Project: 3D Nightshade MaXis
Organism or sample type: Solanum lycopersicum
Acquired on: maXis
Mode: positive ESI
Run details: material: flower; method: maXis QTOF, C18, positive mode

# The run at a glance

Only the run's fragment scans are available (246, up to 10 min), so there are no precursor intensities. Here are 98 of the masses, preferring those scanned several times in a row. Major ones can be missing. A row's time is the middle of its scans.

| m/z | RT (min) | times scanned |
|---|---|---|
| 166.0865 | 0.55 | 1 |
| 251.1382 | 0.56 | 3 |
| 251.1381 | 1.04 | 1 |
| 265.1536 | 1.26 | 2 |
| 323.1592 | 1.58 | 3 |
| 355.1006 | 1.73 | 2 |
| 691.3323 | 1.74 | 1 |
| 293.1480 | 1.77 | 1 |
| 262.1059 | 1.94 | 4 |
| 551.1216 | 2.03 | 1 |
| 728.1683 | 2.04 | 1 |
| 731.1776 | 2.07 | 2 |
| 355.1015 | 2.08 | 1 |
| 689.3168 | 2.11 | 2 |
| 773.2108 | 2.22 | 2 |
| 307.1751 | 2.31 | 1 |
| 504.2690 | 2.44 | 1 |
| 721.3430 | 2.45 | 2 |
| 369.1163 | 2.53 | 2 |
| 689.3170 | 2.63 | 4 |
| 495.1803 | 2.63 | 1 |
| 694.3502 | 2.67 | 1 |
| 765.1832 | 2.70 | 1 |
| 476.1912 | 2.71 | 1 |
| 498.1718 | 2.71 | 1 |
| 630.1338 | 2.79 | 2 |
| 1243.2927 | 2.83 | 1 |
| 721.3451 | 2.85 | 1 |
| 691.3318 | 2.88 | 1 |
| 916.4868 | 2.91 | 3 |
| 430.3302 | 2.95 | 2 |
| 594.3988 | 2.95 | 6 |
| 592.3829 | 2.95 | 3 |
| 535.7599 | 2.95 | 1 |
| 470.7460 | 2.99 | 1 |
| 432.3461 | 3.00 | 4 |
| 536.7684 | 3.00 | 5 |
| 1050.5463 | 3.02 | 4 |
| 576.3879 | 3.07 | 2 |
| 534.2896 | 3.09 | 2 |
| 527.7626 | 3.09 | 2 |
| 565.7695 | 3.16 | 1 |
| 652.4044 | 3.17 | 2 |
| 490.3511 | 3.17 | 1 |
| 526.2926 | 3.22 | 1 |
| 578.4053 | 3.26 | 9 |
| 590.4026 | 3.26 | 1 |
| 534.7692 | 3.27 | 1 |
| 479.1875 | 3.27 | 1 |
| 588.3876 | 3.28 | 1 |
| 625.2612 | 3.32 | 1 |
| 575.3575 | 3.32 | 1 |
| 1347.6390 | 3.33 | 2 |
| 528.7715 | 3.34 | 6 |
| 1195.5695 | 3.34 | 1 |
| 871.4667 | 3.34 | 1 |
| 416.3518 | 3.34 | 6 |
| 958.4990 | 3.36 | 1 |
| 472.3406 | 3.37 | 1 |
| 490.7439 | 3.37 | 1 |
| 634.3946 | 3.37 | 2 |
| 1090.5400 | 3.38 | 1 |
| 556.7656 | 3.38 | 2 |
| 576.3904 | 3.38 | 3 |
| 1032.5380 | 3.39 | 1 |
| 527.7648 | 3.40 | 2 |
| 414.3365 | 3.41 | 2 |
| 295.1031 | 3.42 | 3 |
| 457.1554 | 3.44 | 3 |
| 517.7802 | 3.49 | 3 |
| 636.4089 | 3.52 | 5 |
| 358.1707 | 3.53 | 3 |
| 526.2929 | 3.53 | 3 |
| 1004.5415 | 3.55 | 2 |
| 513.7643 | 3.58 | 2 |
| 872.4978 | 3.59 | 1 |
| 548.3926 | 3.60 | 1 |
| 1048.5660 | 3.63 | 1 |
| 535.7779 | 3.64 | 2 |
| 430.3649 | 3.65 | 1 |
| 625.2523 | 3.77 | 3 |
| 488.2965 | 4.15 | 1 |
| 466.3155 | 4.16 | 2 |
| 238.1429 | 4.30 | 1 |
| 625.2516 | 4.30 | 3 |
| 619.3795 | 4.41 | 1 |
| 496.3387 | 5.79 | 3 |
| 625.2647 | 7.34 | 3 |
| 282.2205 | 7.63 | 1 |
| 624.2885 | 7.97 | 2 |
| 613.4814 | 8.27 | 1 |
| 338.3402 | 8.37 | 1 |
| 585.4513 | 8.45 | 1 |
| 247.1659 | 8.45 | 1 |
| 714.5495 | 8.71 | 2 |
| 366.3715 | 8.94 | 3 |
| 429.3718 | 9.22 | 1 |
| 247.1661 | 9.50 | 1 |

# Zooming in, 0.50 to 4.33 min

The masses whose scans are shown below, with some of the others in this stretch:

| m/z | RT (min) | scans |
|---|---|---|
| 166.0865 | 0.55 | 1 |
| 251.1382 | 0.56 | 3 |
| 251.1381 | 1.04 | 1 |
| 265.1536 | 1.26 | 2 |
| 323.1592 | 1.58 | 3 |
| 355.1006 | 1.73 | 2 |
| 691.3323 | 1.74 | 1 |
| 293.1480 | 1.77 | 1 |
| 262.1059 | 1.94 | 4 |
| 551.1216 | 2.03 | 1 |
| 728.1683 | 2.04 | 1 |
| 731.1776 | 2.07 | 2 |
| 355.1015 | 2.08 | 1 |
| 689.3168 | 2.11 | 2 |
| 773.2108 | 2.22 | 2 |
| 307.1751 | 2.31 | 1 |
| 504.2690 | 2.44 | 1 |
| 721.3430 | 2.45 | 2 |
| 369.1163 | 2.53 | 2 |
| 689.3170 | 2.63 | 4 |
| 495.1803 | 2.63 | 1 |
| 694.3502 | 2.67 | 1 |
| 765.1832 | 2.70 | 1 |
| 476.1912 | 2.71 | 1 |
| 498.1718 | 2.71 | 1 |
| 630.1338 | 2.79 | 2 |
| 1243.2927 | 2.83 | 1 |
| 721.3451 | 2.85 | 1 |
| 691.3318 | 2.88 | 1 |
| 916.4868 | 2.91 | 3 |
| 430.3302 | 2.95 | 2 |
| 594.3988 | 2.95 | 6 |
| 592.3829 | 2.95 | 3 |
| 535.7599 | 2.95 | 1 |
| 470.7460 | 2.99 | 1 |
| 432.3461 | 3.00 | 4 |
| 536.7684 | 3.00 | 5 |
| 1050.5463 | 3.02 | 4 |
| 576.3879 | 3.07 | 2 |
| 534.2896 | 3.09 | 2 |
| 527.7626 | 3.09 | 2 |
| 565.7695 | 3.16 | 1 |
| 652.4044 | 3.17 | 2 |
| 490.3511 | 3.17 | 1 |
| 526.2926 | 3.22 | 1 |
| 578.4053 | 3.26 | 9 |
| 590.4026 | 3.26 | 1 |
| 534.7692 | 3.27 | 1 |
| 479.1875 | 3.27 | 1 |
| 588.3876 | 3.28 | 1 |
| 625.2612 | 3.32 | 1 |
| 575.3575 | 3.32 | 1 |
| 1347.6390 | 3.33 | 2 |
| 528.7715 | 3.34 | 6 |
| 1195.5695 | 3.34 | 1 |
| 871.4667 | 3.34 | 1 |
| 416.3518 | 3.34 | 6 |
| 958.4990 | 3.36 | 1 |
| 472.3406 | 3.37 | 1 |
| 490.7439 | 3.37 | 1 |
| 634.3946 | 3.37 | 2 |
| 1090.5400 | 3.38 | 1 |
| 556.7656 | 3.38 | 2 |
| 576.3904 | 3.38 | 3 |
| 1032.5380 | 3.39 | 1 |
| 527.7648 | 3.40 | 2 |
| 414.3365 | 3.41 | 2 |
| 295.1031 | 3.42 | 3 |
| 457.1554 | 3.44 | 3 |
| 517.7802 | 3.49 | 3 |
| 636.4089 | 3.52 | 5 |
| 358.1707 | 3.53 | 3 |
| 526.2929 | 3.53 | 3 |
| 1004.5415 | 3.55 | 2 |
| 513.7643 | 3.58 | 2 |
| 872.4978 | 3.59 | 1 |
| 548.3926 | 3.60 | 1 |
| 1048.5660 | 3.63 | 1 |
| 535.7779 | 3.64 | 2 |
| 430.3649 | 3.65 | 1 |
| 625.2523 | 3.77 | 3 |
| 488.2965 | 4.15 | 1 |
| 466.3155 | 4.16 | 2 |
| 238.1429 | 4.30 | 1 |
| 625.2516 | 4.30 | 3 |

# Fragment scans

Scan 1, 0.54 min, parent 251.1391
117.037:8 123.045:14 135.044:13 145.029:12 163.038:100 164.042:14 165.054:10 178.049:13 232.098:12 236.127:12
[M+H]+ of C13H18N2O3, probably Caffeoyl putrescin, NCCCCNC(=O)C=Cc1ccc(O)c(O)c1.
Possible structures for C13H18N2O3 [M+H]+ (probability):
Caffeoyl putrescin, NCCCCNC(=O)C=Cc1ccc(O)c(O)c1 0.84
something else 0.16
Annotated peaks:
m/z 123.045 C7H7O2+
m/z 135.044 C8H7O2+ from *C=Cc1ccc(O)c(O)c1
m/z 163.038 C9H7O3+ caffeoyl acylium
m/z 165.054 C9H9O3+ from *C(=O)C=Cc1ccc(O)c(O)c1
m/z 178.049 C9H8NO3+ from *NC(=O)C=Cc1ccc(O)c(O)c1

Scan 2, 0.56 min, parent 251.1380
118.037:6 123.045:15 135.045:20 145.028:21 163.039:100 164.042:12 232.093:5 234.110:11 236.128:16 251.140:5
[M+H]+ of C13H18N2O3, probably Caffeoyl putrescin, NCCCCNC(=O)C=Cc1ccc(O)c(O)c1.
Possible structures for C13H18N2O3 [M+H]+ (probability):
Caffeoyl putrescin, NCCCCNC(=O)C=Cc1ccc(O)c(O)c1 0.85
something else 0.15
Annotated peaks:
m/z 123.045 C7H7O2+
m/z 135.045 C8H7O2+ from *C=Cc1ccc(O)c(O)c1
m/z 163.039 C9H7O3+ caffeoyl acylium
m/z 251.140 C13H19N2O3+ (precursor)

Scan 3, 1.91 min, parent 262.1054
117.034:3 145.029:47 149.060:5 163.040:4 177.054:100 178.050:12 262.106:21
Ranked ion formulas (unconfirmed): C14H16NO4+ 0.53. The first would be C14H15NO4 as [M+H]+. If C14H16NO4+: assigned ions: 178.050 C9H8NO3+, 177.054 C10H9O3+, 163.040 C9H7O3+, 149.060 C9H9O2+, 145.029 C9H5O2+.

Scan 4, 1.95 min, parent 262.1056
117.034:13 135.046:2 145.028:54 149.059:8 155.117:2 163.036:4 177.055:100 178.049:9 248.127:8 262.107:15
Ranked ion formulas (unconfirmed): C14H16NO4+ 0.56. The first would be C14H15NO4 as [M+H]+. If C14H16NO4+: peaks explained: 178.049 C9H8NO3+, 177.055 C10H9O3+, 149.059 C9H9O2+, 145.028 C9H5O2+, 117.034 C8H5O+.

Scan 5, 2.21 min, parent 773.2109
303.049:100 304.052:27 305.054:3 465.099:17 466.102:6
Tentatively CC1OC(OCC2OC(Oc3cc(O)c4c(=O)c(OC5OC(CO)C(O)C(O)C5O)c(-c5ccc(O)c(O)c5)oc4c3)C(O)C(O)C2O)C(O)C(O)C1O or a related isomer (C33H40O21, [M+H]+).
Annotated peaks:
m/z 303.049 C15H11O7+

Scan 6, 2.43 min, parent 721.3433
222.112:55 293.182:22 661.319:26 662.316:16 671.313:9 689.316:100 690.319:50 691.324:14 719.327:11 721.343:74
Mass differences fit CH4O to 689.316.

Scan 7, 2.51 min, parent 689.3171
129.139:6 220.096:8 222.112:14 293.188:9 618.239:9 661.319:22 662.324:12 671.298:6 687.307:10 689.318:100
Small ions: 129.139 C7H17N2+.

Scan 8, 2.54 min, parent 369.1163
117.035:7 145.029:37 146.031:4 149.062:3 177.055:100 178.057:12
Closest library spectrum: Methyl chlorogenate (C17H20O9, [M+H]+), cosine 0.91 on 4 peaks; too weak to name it.

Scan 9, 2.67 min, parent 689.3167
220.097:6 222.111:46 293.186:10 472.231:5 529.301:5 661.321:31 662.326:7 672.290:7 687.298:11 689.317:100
Mass differences fit NH3 to 672.290, CO to 661.321. Ranked ion formulas (unconfirmed): C37H45N4O9+ 0.39.

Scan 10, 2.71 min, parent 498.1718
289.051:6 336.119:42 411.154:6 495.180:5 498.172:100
Tentatively COc1cc(C=CC(=O)NCCc2ccc(O)cc2)ccc1OC1OC(CO)C(O)C(O)C1O or a related isomer (C24H29NO9, [M+Na]+). A better scan would help confirm this.
Possible structures for C24H29NO9 [M+Na]+ (probability):
COc1cc(C=CC(=O)NCCc2ccc(O)cc2)ccc1OC1OC(CO)C(O)C(O)C1O 0.06
COc1cc2c(cc1OC1OC(CO)C(O)C(O)C1O)CCN1C(=O)C=C3C=CC(OC)CC321 0.05
something else 0.89

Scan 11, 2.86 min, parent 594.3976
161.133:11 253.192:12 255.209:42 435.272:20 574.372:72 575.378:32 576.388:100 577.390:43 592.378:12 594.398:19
Ion formula probably C33H56NO8+.

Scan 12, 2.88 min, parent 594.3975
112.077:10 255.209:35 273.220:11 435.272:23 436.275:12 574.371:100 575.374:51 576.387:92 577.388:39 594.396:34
Ion formula probably C33H56NO8+.

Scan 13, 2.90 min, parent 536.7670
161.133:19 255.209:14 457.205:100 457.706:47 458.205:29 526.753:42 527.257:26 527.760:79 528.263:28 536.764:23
Small ions: 161.133 C12H17+.

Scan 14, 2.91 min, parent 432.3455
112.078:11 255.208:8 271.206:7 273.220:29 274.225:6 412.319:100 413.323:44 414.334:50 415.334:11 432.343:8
Likely formula C27H45NO3 ([M+H]+, ion C27H46NO3+).

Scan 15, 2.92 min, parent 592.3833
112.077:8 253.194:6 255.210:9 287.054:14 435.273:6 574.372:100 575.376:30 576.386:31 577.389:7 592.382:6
Ion formula probably C33H54NO8+.
Possible structures for C33H53NO8 [M+H]+ (probability):
Edpetiline, CC1CCC2N(C1)CC1C3CC4C(CC(=O)C5CC(OC6OC(CO)C(O)C(O)C6O)CCC54C)C3CCC1C2(C)O 0.11
CC1CNC2C(C)C3C(CC4C5CC=C6CC(OC7OC(CO)C(O)C(O)C7O)CCC6(C)C5CCC43C)OC2(O)C1 (in silico) 0.10
something else 0.79
Annotated peaks:
m/z 112.077 C6H10NO+
m/z 253.194 C19H25+
m/z 255.210 C19H27+
m/z 287.054 C15H11O6+
m/z 435.273 C25H39O6+
m/z 574.372 C33H52NO7+
m/z 592.382 C33H54NO8+ (precursor)

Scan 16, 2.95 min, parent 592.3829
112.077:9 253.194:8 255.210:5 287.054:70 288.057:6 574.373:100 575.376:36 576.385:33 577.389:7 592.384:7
Ion formula probably C33H54NO8+.
Possible structures for C33H53NO8 [M+H]+ (probability):
Edpetiline, CC1CCC2N(C1)CC1C3CC4C(CC(=O)C5CC(OC6OC(CO)C(O)C(O)C6O)CCC54C)C3CCC1C2(C)O 0.11
CC1CNC2C(C)C3C(CC4C5CC=C6CC(OC7OC(CO)C(O)C(O)C7O)CCC6(C)C5CCC43C)OC2(O)C1 (in silico) 0.10
something else 0.79
Annotated peaks:
m/z 112.077 C6H10NO+
m/z 253.194 C19H25+
m/z 255.210 C19H27+
m/z 287.054 C15H11O6+
m/z 574.373 C33H52NO7+
m/z 592.384 C33H54NO8+ (precursor)

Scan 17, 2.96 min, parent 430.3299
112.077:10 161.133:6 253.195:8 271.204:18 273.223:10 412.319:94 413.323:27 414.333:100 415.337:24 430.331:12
Likely formula C27H43NO3 ([M+H]+, ion C27H44NO3+).

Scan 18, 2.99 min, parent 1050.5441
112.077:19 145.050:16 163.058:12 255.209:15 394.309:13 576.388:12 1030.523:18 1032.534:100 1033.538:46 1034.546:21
Likely formula C50H83NO22 ([M+H]+, ion C50H84NO22+). Class: Steroids and steroid derivatives.
Possible structures for C50H83NO22 [M+H]+ (probability):
Lycoperoside H, CC1CNC2C(C)C3C(CC4C5CCC6CC(OC7OC(CO)C(OC8OC(CO)C(O)C(OC9OCC(O)C(O)C9O)C8OC8OC(CO)C(O)C(O)C8O)C(O)C7O)CCC6(C)C5CCC43C)OC2(O)C1 0.10
CC1CNC2(OC3CC4C5CCC6CC(OC7OC(CO)C(OC8OC(CO)C(O)C(OC9OCC(O)C(O)C9O)C8OC8OC(CO)C(O)C(O)C8O)C(O)C7O)CCC6(C)C5CCC4(C)C3C2C)C(O)C1 (in silico) 0.08
CC1CCC2(CC3OC4C5CCC6CC(OC7OC(CO)C(OC8C(CO)OC(O)C(OOC9OC(CO)C(O)C(O)C9O)C8OC8CC(O)C(O)C(O)O8)C(O)C7O)CCC6(C)C5CCC4(C)C3C2C)NC1 0.04
something else 0.78
Annotated peaks:
m/z 112.077 C6H10NO+
m/z 145.050 C6H9O4+
m/z 255.209 C19H27+
m/z 394.309 C27H40NO+
m/z 1032.534 C50H82NO21+

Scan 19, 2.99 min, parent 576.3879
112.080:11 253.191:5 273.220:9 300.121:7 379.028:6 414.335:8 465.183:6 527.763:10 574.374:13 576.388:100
Ion formula C33H54NO7+; adduct and structure open. A better scan would help confirm this.

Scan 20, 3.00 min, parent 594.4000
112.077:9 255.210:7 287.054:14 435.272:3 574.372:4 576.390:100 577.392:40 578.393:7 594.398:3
Ion formula probably C33H56NO8+. Class: Steroids and steroid derivatives.
Annotated peaks:
m/z 255.210 C19H27+
m/z 287.054 C15H11O6+
m/z 576.390 C33H54NO7+
m/z 594.398 C33H56NO8+ (precursor)

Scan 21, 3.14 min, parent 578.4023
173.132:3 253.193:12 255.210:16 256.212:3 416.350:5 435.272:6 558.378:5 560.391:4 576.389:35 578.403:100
Likely formula C33H55NO7 ([M+H]+, ion C33H56NO7+).

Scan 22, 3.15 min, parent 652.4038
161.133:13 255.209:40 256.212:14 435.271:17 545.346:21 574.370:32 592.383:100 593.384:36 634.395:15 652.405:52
Likely formula C35H57NO10 ([M+H]+, ion C35H58NO10+).
Possible structures for C35H57NO10 [M+H]+ (probability):
CC(=O)OC1CC(CO)CNC12OC1CC3C4CCC5CC(OC6OC(CO)C(O)C(O)C6O)CCC5(C)C4CCC3(C)C1C2C (in silico) 0.21
something else 0.79
Annotated peaks:
m/z 161.133 C12H17+
m/z 255.209 C19H27+
m/z 545.346 C32H49O7+
m/z 592.383 C33H54NO8+
m/z 634.395 C35H56NO9+
m/z 652.405 C35H58NO10+ (precursor)

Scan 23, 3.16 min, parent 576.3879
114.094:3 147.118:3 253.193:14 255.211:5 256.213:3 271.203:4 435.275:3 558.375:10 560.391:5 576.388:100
Ion formula C33H54NO7+; adduct and structure open.

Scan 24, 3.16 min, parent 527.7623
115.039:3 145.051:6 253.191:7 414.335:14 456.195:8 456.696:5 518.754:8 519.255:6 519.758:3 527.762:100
Small ions: 115.039 C5H7O3+.

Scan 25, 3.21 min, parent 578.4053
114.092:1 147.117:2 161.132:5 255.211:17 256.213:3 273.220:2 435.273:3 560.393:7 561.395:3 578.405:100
Tentatively CC1CCC2(NC1)OC1CC3C4CCC5CC(OC6OC(CO)C(O)C(O)C6O)CCC5(C)C4CCC3(C)C1C2C or a related isomer (C33H55NO7, [M+H]+). A better scan would help confirm this.
Annotated peaks:
m/z 114.092 C6H12NO+
m/z 147.117 C11H15+
m/z 161.132 C12H17+
m/z 255.211 C19H27+
m/z 273.220 C19H29O+
m/z 435.273 C25H39O6+
m/z 560.393 C33H54NO6+
m/z 578.405 C33H56NO7+ (precursor)

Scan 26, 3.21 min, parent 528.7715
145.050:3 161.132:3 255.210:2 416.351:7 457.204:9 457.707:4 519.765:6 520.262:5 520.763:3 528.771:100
No annotation.

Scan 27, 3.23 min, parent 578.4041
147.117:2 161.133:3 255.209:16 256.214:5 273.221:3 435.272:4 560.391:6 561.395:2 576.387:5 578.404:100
Tentatively CC1CCC2(NC1)OC1CC3C4CCC5CC(OC6OC(CO)C(O)C(O)C6O)CCC5(C)C4CCC3(C)C1C2C or a related isomer (C33H55NO7, [M+H]+). Class: Steroids and steroid derivatives.
Annotated peaks:
m/z 147.117 C11H15+
m/z 161.133 C12H17+
m/z 255.209 C19H27+
m/z 273.221 C19H29O+
m/z 435.272 C25H39O6+
m/z 560.391 C33H54NO6+
m/z 578.404 C33H56NO7+ (precursor)

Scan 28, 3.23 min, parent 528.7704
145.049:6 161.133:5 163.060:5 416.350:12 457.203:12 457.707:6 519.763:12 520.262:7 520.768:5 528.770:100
Small ions: 161.133 C12H17+.

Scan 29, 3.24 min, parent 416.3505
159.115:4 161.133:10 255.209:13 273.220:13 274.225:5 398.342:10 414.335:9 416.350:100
[M+H]+ of C27H45NO2, probably Tomatidine, CC1CCC2(NC1)OC1CC3C4CCC5CC(O)CCC5(C)C4CCC3(C)C1C2C.
Possible structures for C27H45NO2 [M+H]+ (probability):
Tomatidine, CC1CCC2(NC1)OC1CC3C4CCC5CC(O)CCC5(C)C4CCC3(C)C1C2C 0.89
something else 0.11
Annotated peaks:
m/z 161.133 C12H17+
m/z 273.220 C19H29O+
m/z 398.342 C27H44NO+
m/z 416.350 C27H46NO2+ (precursor)

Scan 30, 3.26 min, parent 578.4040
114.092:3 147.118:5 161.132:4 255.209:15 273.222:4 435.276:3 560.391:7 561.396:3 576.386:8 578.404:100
Ion formula C33H56NO7+; adduct and structure open.

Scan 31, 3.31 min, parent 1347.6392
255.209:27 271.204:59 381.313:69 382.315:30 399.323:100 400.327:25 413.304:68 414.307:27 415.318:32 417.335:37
Not annotated.

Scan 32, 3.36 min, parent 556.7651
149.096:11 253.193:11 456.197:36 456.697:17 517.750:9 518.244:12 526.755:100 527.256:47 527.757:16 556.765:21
Mass differences fit CH2O to 526.755.

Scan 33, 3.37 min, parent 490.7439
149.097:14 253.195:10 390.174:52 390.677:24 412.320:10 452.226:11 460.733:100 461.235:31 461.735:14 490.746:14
Mass differences fit CH2O to 460.733.

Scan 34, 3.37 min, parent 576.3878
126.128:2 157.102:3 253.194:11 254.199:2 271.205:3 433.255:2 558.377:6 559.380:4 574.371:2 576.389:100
Tentatively 3beta-{O-glucopyranosyloxy}-22alphaN-spirosol-5-ene, CC1CCC2(NC1)OC1CC3C4CC=C5CC(OC6OC(CO)C(O)C(O)C6O)CCC5(C)C4CCC3(C)C1C2C or a related isomer (C33H53NO7, [M+H]+). Class: Steroids and steroid derivatives.
Annotated peaks:
m/z 126.128 C8H16N+
m/z 157.102 C12H13+
m/z 253.194 C19H25+
m/z 271.205 C19H27O+
m/z 558.377 C33H52NO6+
m/z 576.389 C33H54NO7+ (precursor)

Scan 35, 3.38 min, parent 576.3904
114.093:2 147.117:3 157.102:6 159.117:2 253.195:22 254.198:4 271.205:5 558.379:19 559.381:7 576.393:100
Tentatively 3beta-{O-glucopyranosyloxy}-22alphaN-spirosol-5-ene, CC1CCC2(NC1)OC1CC3C4CC=C5CC(OC6OC(CO)C(O)C(O)C6O)CCC5(C)C4CCC3(C)C1C2C or a related isomer (C33H53NO7, [M+H]+).
Annotated peaks:
m/z 114.093 C6H12NO+
m/z 147.117 C11H15+
m/z 157.102 C12H13+
m/z 159.117 C12H15+
m/z 253.195 C19H25+
m/z 271.205 C19H27O+
m/z 558.379 C33H52NO6+
m/z 576.393 C33H54NO7+ (precursor)

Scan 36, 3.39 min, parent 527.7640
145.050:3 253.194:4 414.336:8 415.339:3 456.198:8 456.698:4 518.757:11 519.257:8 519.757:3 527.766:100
No annotation.

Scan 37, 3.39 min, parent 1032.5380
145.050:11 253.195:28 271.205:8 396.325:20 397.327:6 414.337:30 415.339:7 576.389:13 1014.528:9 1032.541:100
[M+H]+ of C50H81NO21; probably Dehydrotomatine, CC1CCC2(NC1)OC1CC3C4CC=C5CC(OC6OC(CO)C(OC7OC(CO)C(O)C(OC8OCC(O)C(O)C8O)C7OC7OC(CO)C(O)C(O)C7O)C(O)C6O)CCC5(C)C4CCC3(C)C1C2C or a near isomer.
Possible structures for C50H81NO21 [M+H]+ (probability):
Dehydrotomatine, CC1CCC2(NC1)OC1CC3C4CC=C5CC(OC6OC(CO)C(OC7OC(CO)C(O)C(OC8OCC(O)C(O)C8O)C7OC7OC(CO)C(O)C(O)C7O)C(O)C6O)CCC5(C)C4CCC3(C)C1C2C 0.44
something else 0.56
Annotated peaks:
m/z 145.050 C6H9O4+
m/z 253.195 C19H25+
m/z 271.205 C19H27O+
m/z 396.325 C27H42NO+
m/z 414.337 C27H44NO2+
m/z 576.389 C33H54NO7+
m/z 1014.528 C50H80NO20+
m/z 1032.541 C50H82NO21+ (precursor)

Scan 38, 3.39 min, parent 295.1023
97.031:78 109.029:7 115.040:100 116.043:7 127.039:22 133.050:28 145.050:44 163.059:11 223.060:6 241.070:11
Likely formula C11H18O9 ([M+H]+, ion C11H19O9+).
Possible structures for C11H20O10 [M+H-H2O]+ (probability):
Vicianose, OC1COC(OCC2OC(O)C(O)C(O)C2O)C(O)C1O 0.12
something else 0.88
Annotated peaks:
m/z 109.029 C6H5O2+
m/z 115.040 C5H7O3+
m/z 127.039 C6H7O3+
m/z 133.050 C5H9O4+
m/z 145.050 C6H9O4+
m/z 223.060 C11H11O5+
m/z 241.070 C11H13O6+

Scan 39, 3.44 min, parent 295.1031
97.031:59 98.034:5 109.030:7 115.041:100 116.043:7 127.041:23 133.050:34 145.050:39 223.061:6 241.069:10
Mass differences fit C6H10O5 to 133.050, C6H12O6 to 115.041.

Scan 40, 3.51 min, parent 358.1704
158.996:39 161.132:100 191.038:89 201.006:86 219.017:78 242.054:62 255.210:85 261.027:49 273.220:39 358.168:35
Unknown.

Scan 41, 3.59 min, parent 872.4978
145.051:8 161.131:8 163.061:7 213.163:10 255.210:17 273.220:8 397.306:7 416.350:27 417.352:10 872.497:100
Likely formula C44H73NO16 ([M+H]+, ion C44H74NO16+).
Possible structures for C44H73NO16 [M+H]+ (probability):
CC1CCC2(NC1)OC1CC3C4CCC5CC(OC6OC(CO)C(OC7OC(CO)C(O)C(O)C7OC7OCC(O)C(O)C7O)C(O)C6O)CCC5(C)C4CCC3(C)C1C2C 0.08
CC1CCC2(NC1)OC1CC3C4CCC5CC(OC6OC(CO)C(O)C(OC7OCC(O)C(O)C7O)C6OC6OC(CO)C(O)C(O)C6O)CCC5(C)C4CCC3(C)C1C2C (in silico) 0.05
something else 0.87
Annotated peaks:
m/z 163.061 C6H11O5+
m/z 213.163 C16H21+
m/z 255.210 C19H27+
m/z 273.220 C19H29O+
m/z 872.497 C44H74NO16+ (precursor)

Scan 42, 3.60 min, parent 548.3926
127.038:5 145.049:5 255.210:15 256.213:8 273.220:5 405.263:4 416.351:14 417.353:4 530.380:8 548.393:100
Likely formula C32H53NO6 ([M+H]+, ion C32H54NO6+).
Possible structures for C32H53NO6 [M+H]+ (probability):
CC1CCC2(NC1)OC1CC3C4CCC5CC(OC6OCC(O)C(O)C6O)CCC5(C)C4CCC3(C)C1C2C (in silico) 0.18
something else 0.82
Annotated peaks:
m/z 127.038 C6H7O3+
m/z 145.049 C6H9O4+
m/z 255.210 C19H27+
m/z 273.220 C19H29O+
m/z 405.263 C24H37O5+
m/z 416.351 C27H46NO2+
m/z 548.393 C32H54NO6+ (precursor)

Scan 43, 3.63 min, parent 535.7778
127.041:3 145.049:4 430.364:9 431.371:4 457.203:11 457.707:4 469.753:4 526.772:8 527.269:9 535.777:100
Unassigned.

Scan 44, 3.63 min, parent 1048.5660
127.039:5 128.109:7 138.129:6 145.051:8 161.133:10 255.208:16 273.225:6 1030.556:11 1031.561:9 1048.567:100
Likely formula C51H85NO21 ([M+H]+, ion C51H86NO21+). Class: Steroids and steroid derivatives. A better scan would help confirm this.
Possible structures for C51H85NO21 [M+H]+ (probability):
CC1CCC2(OC3CC4C5CCC6CC(OC7OC(CO)C(OC8OC(CO)C(O)C(OC9OCC(O)C(O)C9O)C8OC8OC(CO)C(O)C(O)C8O)C(O)C7O)CCC6(C)C5CCC4(C)C3C2C)N(C)C1 (in silico) 0.10
CC1CCC2(OC3CC4C5CCC6CC(OC7OC(CO)C(OC8OC(CO)C(O)C(O)C8OC8OCC(O)C(O)C8OC8OC(CO)C(O)C(O)C8O)C(O)C7O)CCC6(C)C5CCC4(C)C3C2C)N(C)C1 (in silico) 0.04
something else 0.86
Annotated peaks:
m/z 127.039 C6H7O3+
m/z 138.129 C9H16N+
m/z 161.133 C12H17+
m/z 1030.556 C51H84NO20+
m/z 1048.567 C51H86NO21+ (precursor)

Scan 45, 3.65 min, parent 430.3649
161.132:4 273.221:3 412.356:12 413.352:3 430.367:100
Ion formula probably C28H48NO2+.
Annotated peaks:
m/z 161.132 C12H17+
m/z 273.221 C19H29O+
m/z 412.356 C28H46NO+
m/z 430.367 C28H48NO2+ (precursor)

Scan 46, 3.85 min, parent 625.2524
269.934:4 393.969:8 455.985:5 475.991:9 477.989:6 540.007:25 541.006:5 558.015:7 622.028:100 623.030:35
Ion formula probably C36H37N2O8+. Much of the strong signal is not assigned to this ion.

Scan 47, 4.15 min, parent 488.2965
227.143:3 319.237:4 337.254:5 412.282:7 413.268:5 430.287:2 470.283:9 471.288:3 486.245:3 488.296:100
[M+Na]+ of C26H43NO6; best candidate, uncertain: glycocholic acid, CC(CCC(=O)NCC(=O)O)C1CCC2C3C(O)CC4CC(O)CCC4(C)C3CC(O)C12C.
Possible structures for C26H43NO6 [M+Na]+ (probability):
glycocholic acid, CC(CCC(=O)NCC(=O)O)C1CCC2C3C(O)CC4CC(O)CCC4(C)C3CC(O)C12C 0.61
CC(CCC(=O)NCC(=O)O)C1CCC2C3(O)CCC4CC(O)CCC4(C)C3CC(O)C12C 0.04
something else 0.35
Annotated peaks:
m/z 337.254 C24H33O+
m/z 488.296 C26H43NNaO6+ (precursor)

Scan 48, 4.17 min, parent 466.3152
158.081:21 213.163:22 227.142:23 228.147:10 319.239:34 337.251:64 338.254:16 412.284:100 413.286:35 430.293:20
Comes out with scan 47, and together they fit one molecule, C26H43NO6, as [M+Na]+ there and [M+H]+ here. [M+H]+ of C26H43NO6, probably glycocholic acid, CC(CCC(=O)NCC(=O)O)C1CCC2C3C(O)CC4CC(O)CCC4(C)C3CC(O)C12C.
Possible structures for C26H43NO6 [M+H]+ (probability):
glycocholic acid, CC(CCC(=O)NCC(=O)O)C1CCC2C3C(O)CC4CC(O)CCC4(C)C3CC(O)C12C 0.87
something else 0.13
Annotated peaks:
m/z 158.081 C7H12NO3+ from *C(C)CCC(=O)NCC(=O)O
m/z 213.163 C16H21+
m/z 227.142 C16H19O+
m/z 337.251 C24H33O+
m/z 412.284 C26H38NO3+
m/z 430.293 C26H40NO4+

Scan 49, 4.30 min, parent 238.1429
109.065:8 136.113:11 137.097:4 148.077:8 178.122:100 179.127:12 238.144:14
Likely formula C13H19NO3 ([M+H]+, ion C13H20NO3+).
Annotated peaks:
m/z 109.065 C7H9O+
m/z 136.113 C9H14N+
m/z 137.097 C9H13O+
m/z 148.077 C9H10NO+
m/z 178.122 C11H16NO+
m/z 238.144 C13H20NO3+ (precursor)

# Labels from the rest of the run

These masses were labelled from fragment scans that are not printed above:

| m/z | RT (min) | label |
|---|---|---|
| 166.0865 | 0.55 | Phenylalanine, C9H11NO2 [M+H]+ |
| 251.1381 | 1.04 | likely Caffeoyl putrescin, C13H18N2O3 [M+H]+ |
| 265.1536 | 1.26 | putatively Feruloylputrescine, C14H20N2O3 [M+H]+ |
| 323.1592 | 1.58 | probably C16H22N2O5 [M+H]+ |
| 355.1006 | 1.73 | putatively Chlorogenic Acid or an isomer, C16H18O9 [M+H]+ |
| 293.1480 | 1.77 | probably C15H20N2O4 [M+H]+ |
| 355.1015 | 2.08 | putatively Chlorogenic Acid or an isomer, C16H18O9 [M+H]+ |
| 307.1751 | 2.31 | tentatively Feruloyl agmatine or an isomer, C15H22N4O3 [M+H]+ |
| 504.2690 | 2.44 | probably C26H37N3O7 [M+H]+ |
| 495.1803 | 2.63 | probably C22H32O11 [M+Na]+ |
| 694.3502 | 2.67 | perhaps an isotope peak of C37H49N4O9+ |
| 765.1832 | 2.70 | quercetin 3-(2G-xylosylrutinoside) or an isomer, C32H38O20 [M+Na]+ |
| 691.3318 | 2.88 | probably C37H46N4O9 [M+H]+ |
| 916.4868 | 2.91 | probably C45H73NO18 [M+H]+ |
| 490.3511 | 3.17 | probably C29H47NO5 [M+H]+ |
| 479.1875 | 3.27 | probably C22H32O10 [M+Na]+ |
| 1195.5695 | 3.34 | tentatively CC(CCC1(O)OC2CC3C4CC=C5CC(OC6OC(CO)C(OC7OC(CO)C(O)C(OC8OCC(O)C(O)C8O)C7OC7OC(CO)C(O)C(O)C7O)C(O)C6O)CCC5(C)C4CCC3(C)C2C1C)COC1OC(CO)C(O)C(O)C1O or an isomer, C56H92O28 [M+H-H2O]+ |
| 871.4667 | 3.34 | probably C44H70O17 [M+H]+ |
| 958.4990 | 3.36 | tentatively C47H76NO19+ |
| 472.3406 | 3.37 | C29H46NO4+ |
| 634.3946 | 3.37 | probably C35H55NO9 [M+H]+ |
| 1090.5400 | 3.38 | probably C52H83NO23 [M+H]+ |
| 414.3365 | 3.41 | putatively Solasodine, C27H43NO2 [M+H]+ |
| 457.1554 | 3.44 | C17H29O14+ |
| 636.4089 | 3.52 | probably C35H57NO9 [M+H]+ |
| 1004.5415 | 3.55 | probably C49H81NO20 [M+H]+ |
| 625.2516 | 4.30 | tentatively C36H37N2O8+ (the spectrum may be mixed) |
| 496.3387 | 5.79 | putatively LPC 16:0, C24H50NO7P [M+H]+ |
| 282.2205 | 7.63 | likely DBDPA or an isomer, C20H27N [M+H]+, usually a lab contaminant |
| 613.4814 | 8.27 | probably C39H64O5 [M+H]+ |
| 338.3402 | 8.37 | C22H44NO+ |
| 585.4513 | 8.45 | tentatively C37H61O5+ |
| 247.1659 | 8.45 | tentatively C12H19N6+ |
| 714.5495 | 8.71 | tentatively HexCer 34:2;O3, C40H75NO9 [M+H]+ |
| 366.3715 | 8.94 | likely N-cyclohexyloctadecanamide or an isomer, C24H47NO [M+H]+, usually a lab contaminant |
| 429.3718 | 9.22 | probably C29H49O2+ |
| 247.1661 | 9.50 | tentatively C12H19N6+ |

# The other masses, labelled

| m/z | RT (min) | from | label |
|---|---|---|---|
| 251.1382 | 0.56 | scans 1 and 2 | likely Caffeoyl putrescin, C13H18N2O3 [M+H]+ |
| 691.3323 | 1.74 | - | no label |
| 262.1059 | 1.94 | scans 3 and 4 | no label |
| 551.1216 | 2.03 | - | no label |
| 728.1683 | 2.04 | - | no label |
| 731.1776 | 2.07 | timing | probably [2M+Na]+ of the molecule that gives 355.1015 (putatively Chlorogenic Acid or an isomer) |
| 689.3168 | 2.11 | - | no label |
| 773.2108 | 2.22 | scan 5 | tentatively CC1OC(OCC2OC(Oc3cc(O)c4c(=O)c(OC5OC(CO)C(O)C(O)C5O)c(-c5ccc(O)c(O)c5)oc4c3)C(O)C(O)C2O)C(O)C(O)C1O or an isomer, C33H40O21 [M+H]+ |
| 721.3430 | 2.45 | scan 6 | no label |
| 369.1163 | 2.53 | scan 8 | no label |
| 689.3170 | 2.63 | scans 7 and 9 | no label |
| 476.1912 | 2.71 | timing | probably [M+H]+ of the molecule that gives 498.1718 (C24H29NO9) |
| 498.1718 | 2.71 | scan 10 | tentatively COc1cc(C=CC(=O)NCCc2ccc(O)cc2)ccc1OC1OC(CO)C(O)C(O)C1O or an isomer, C24H29NO9 [M+Na]+ |
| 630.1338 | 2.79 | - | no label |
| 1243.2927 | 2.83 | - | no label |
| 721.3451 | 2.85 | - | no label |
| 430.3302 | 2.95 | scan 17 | probably C27H43NO3 [M+H]+ |
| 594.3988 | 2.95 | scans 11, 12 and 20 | tentatively C33H56NO8+ |
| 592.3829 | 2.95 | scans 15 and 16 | tentatively C33H54NO8+ |
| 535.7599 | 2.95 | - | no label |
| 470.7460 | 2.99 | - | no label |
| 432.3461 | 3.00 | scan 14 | probably C27H45NO3 [M+H]+ |
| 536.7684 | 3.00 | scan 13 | no label |
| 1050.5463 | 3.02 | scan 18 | probably C50H83NO22 [M+H]+ |
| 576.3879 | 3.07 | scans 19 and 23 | probably C33H54NO7+ |
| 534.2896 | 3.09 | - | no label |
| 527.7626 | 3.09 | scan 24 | no label |
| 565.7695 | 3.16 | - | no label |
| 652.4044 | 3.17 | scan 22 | probably C35H57NO10 [M+H]+ |
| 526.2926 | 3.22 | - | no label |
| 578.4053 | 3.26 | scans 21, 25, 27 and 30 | tentatively CC1CCC2(NC1)OC1CC3C4CCC5CC(OC6OC(CO)C(O)C(O)C6O)CCC5(C)C4CCC3(C)C1C2C or an isomer, C33H55NO7 [M+H]+ |
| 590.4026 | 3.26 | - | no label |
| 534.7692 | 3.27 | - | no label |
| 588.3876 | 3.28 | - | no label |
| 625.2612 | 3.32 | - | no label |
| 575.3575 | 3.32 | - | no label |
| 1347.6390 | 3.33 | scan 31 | no label |
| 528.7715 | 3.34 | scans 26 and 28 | no label |
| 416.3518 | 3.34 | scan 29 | likely Tomatidine, C27H45NO2 [M+H]+ |
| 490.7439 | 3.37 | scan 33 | no label |
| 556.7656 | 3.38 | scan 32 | no label |
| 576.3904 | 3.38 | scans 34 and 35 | tentatively 3beta-{O-glucopyranosyloxy}-22alphaN-spirosol-5-ene or an isomer, C33H53NO7 [M+H]+ |
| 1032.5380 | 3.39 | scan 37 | likely Dehydrotomatine or an isomer, C50H81NO21 [M+H]+ |
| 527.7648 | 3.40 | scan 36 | no label |
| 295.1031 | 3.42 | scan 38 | probably C11H18O9 [M+H]+ |
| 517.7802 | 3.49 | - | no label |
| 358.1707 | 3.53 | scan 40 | no label |
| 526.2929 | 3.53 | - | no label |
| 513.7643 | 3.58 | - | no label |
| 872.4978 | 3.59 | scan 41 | probably C44H73NO16 [M+H]+ |
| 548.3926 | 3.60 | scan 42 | probably C32H53NO6 [M+H]+ |
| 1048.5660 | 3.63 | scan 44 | probably C51H85NO21 [M+H]+ |
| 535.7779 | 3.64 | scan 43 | no label |
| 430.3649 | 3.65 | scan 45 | tentatively C28H48NO2+ |
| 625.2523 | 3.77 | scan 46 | tentatively C36H37N2O8+ (the spectrum may be mixed) |
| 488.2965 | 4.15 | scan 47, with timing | probably [M+Na]+ of the molecule that gives 466.3155 (likely glycocholic acid) |
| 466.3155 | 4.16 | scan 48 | likely glycocholic acid, C26H43NO6 [M+H]+ |
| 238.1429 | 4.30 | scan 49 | probably C13H19NO3 [M+H]+ |
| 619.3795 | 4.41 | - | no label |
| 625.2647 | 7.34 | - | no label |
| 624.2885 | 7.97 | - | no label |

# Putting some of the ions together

- At 2.08 min, 2 masses probably come from one molecule, putatively Chlorogenic Acid or an isomer (C16H18O9): 355.1015 [M+H]+ and 731.1776 [2M+Na]+.
- At 2.71 min, 2 masses probably come from one molecule, tentatively COc1cc(C=CC(=O)NCCc2ccc(O)cc2)ccc1OC1OC(CO)C(O)C(O)C1O or an isomer (C24H29NO9): 498.1718 [M+Na]+ and 476.1912 [M+H]+.
- At 4.16 min, 2 masses probably come from one molecule, likely glycocholic acid (C26H43NO6): 466.3155 [M+H]+ and 488.2965 [M+Na]+.